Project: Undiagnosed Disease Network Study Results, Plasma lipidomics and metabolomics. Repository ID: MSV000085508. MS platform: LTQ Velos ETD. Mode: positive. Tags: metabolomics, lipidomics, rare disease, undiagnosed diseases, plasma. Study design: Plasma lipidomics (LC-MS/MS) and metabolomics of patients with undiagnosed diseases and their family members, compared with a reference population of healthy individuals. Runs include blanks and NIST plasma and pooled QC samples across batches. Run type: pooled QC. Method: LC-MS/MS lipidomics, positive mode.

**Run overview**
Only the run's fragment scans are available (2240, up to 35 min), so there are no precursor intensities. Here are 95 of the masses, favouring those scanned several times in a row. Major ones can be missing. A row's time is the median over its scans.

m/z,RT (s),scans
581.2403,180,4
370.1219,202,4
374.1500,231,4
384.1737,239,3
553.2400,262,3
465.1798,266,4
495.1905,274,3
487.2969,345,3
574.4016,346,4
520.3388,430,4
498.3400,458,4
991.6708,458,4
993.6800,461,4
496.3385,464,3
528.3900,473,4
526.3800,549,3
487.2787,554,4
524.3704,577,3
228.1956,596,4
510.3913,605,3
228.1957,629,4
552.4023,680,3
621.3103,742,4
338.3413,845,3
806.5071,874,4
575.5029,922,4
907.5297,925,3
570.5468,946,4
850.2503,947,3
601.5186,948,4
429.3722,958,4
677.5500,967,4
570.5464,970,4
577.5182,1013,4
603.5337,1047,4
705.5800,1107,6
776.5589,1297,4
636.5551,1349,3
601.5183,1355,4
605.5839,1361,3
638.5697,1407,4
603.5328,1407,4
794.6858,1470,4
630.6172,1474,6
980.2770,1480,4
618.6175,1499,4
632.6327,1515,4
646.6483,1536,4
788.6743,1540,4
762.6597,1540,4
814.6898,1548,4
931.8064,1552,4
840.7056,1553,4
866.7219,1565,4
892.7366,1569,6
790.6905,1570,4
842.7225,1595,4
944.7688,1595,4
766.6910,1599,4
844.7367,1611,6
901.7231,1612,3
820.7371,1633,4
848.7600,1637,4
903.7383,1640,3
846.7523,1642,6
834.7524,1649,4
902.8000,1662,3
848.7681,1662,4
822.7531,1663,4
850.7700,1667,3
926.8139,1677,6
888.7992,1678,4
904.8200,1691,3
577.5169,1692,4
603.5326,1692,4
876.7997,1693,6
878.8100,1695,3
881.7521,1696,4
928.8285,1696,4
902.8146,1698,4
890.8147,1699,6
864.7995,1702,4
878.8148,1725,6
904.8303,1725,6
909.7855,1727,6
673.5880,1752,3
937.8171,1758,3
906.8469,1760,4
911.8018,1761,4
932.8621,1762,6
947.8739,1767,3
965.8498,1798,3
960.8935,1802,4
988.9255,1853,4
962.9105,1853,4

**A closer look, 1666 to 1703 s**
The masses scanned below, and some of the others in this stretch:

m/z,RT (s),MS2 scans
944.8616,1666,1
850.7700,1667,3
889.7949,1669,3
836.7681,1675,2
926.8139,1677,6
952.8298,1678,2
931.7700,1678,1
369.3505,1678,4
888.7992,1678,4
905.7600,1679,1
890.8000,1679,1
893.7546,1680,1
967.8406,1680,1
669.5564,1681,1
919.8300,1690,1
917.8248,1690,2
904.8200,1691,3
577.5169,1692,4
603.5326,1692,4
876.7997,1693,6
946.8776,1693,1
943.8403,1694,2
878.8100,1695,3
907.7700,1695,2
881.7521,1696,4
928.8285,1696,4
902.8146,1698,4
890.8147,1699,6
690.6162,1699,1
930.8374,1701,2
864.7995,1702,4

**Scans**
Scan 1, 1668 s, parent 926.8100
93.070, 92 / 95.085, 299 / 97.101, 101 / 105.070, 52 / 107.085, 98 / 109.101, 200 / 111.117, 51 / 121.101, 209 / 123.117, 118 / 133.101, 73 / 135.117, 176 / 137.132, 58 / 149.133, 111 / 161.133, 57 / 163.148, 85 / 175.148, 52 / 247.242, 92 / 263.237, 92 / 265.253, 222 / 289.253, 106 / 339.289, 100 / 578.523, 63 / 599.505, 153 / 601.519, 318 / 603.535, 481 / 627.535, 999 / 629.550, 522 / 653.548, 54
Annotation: Best ion formula, uncertain: C59H108NO6+.
Peak assignments:
m/z 93.070 C7H9+
m/z 95.085 C7H11+
m/z 97.101 C7H13+
m/z 105.070 C8H9+
m/z 107.085 C8H11+
m/z 109.101 C8H13+
m/z 111.117 C8H15+
m/z 121.101 C9H13+
m/z 123.117 C9H15+
m/z 133.101 C10H13+
m/z 135.117 C10H15+
m/z 137.132 C10H17+
m/z 149.133 C11H17+
m/z 161.133 C12H17+
m/z 163.148 C12H19+
m/z 175.148 C13H19+
m/z 247.242 C18H31+
m/z 263.237 C18H31O+
m/z 265.253 C18H33O+
m/z 289.253 C20H33O+
m/z 339.289 C21H39O3+
m/z 599.505 C39H67O4+
m/z 601.519 C39H69O4+
m/z 603.535 C39H71O4+
m/z 627.535 C41H71O4+
m/z 629.550 C41H73O4+
m/z 653.548 C43H73O4+

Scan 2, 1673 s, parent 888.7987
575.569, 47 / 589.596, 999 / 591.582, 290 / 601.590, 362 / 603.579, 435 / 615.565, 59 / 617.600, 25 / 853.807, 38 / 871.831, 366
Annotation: The ion is C56H106NO6+. A better scan would help confirm this.

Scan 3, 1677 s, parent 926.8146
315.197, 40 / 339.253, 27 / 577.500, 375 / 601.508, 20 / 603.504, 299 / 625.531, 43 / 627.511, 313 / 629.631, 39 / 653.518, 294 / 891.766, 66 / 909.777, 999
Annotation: Best ion formula, uncertain: C59H108NO6+.

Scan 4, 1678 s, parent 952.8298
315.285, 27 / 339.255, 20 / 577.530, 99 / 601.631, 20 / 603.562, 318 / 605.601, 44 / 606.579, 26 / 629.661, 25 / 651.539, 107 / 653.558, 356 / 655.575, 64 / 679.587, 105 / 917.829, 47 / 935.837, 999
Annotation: Best ion formula, uncertain: C61H110NO6+.

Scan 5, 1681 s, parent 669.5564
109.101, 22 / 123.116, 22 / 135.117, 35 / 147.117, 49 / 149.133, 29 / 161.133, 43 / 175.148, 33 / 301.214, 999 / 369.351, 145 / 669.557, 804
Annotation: A weak lead: CE 18:3, C45H74O2, [M+Na]+. Estimated probability 0.55.
Peak assignments:
m/z 147.117 C11H15+
m/z 161.133 C12H17+
m/z 301.214 C18H30NaO2+
m/z 369.351 C27H45+
m/z 669.557 precursor

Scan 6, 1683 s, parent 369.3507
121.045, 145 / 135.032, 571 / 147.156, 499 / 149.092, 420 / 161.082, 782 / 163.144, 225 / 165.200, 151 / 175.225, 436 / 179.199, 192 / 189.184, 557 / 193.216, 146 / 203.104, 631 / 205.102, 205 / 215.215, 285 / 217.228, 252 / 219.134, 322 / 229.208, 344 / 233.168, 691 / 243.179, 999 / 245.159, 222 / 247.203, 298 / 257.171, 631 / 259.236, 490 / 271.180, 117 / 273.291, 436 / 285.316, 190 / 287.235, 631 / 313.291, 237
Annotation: The ion is C27H45+. A better scan would help confirm this. Much of the strong signal is not assigned to this ion.

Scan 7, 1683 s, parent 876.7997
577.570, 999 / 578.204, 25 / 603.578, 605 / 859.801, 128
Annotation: The ion is C55H106NO6+. A better scan would help confirm this. Much of the strong signal is not assigned to this ion.

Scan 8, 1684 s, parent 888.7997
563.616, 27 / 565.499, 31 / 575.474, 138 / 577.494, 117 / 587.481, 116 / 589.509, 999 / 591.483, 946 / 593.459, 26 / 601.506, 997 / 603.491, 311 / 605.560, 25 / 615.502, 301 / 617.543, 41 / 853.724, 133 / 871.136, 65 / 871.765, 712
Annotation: The ion is C56H106NO6+.

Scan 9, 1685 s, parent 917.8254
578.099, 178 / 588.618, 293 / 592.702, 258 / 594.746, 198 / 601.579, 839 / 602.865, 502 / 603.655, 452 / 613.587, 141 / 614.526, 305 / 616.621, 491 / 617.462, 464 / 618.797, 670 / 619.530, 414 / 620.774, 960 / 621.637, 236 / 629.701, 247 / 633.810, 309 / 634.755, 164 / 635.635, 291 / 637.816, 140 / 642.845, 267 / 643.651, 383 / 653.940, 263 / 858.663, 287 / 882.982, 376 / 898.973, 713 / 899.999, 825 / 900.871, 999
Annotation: Best ion formula, uncertain: C57H109N2O6+. A better scan would help confirm this.

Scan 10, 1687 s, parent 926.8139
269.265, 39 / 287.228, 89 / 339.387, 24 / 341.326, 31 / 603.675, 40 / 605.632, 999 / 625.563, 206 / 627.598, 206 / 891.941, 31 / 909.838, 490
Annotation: Best ion formula, uncertain: C59H108NO6+. A better scan would help confirm this.

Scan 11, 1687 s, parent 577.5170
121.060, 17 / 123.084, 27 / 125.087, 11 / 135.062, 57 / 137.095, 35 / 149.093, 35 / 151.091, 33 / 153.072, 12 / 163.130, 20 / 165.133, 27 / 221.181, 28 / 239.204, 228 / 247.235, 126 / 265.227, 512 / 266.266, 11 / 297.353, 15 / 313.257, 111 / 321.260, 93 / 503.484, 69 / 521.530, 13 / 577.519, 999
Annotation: The ion is C37H69O4+. A better scan would help confirm this.

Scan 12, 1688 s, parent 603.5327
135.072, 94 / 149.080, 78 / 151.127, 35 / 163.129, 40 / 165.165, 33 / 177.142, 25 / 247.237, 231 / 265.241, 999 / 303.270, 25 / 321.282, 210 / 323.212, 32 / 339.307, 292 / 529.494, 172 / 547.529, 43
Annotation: The ion is C39H71O4+. A better scan would help confirm this.

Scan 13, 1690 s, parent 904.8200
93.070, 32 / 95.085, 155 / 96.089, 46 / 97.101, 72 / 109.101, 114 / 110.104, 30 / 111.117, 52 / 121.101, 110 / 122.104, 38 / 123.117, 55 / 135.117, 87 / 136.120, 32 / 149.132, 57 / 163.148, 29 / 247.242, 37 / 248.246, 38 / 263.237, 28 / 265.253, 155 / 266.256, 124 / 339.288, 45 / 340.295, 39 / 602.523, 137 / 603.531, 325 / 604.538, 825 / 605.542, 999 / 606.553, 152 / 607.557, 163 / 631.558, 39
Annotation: Best ion formula, uncertain: C57H108NO6+. The selected precursor is its M+2 isotope peak.

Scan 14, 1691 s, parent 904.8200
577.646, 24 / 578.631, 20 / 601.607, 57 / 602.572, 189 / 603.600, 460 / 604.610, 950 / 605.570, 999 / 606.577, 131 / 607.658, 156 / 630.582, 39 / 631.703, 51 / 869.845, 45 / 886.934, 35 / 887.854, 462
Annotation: Best ion formula, uncertain: C57H108NO6+. The selected precursor is its M+2 isotope peak.

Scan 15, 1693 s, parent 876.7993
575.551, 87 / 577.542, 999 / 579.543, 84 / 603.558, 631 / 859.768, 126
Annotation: Best ion formula, uncertain: C55H106NO6+. Estimated probability 0.55.

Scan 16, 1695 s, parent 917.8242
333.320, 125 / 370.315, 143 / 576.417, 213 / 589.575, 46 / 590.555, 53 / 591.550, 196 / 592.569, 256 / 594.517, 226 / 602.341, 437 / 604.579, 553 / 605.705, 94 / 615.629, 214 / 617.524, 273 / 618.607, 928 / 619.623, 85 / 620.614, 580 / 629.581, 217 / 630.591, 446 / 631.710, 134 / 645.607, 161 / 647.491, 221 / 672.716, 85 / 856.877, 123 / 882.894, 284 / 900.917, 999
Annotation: Best ion formula, uncertain: C57H109N2O6+. A better scan would help confirm this.

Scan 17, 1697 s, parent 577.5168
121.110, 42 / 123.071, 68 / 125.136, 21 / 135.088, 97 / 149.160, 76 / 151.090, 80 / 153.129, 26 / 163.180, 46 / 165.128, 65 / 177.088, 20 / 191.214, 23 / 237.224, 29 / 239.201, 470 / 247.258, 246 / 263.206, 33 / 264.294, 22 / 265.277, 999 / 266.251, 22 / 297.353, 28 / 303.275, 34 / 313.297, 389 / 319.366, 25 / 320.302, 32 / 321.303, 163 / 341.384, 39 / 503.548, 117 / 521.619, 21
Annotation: The ion is C37H69O4+. A better scan would help confirm this.

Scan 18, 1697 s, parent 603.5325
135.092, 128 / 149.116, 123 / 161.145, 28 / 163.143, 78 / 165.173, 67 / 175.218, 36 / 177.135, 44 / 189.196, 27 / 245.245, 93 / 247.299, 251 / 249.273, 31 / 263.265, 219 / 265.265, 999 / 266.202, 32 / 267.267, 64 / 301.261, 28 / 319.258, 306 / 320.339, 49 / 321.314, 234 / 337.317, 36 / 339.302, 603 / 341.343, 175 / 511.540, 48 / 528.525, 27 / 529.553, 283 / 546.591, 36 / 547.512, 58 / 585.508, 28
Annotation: The ion is C39H71O4+. A better scan would help confirm this. Much of the strong signal is not assigned to this ion.

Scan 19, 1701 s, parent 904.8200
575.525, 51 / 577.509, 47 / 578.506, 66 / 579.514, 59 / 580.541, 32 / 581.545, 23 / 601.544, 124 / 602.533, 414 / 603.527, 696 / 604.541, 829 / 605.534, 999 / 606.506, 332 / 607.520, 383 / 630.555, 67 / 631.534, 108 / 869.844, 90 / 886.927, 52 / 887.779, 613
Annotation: Best ion formula, uncertain: C57H108NO6+. The selected precursor is its M+2 isotope peak.

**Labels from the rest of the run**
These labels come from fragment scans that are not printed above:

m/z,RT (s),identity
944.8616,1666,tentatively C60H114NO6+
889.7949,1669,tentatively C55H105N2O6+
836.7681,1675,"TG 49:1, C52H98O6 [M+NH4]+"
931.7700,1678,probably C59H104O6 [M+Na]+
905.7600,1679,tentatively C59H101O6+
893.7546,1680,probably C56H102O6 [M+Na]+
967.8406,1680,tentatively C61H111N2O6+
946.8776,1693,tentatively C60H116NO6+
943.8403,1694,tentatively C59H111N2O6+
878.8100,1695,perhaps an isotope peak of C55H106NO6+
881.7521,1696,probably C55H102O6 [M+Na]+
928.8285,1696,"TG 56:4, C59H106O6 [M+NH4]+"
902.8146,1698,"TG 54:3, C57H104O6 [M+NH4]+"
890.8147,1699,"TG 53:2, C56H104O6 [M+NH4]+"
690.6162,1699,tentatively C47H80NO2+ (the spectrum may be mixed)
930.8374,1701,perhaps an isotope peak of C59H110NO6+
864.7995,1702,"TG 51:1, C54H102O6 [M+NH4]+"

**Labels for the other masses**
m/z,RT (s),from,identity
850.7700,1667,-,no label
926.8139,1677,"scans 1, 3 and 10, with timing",probably [M+NH4]+ of the molecule that gives 931.7700 (C59H104O6)
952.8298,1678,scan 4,tentatively C61H110NO6+
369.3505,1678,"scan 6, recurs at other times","probably C27H45+ (the spectrum may be mixed) (perhaps background, or a peak's tail)"
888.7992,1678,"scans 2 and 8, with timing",probably [M+NH4]+ of the molecule that gives 893.7546 (C56H102O6)
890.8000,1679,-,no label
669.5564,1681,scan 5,"tentatively CE 18:3, C45H74O2 [M+Na]+"
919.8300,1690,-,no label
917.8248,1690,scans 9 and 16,tentatively C57H109N2O6+
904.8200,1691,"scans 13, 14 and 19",perhaps an isotope peak of C57H108NO6+
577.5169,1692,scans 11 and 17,probably C37H69O4+
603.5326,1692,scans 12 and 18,probably C39H71O4+
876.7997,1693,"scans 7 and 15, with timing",probably [M+NH4]+ of the molecule that gives 881.7521 (C55H102O6)
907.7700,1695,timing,probably [M+Na]+ of the molecule that gives 902.8146 (TG 54:3)

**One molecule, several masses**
- At 1678 s, 2 masses probably come from one molecule, C59H104O6: 931.7700 [M+Na]+ and 926.8139 [M+NH4]+.
- At 1680 s, 2 masses probably come from one molecule, C56H102O6: 893.7546 [M+Na]+ and 888.7992 [M+NH4]+.
- At 1696 s, 2 masses probably come from one molecule, C55H102O6: 881.7521 [M+Na]+ and 876.7997 [M+NH4]+.
- At 1698 s, 2 masses probably come from one molecule, TG 54:3 (C57H104O6): 902.8146 [M+NH4]+ and 907.7700 [M+Na]+.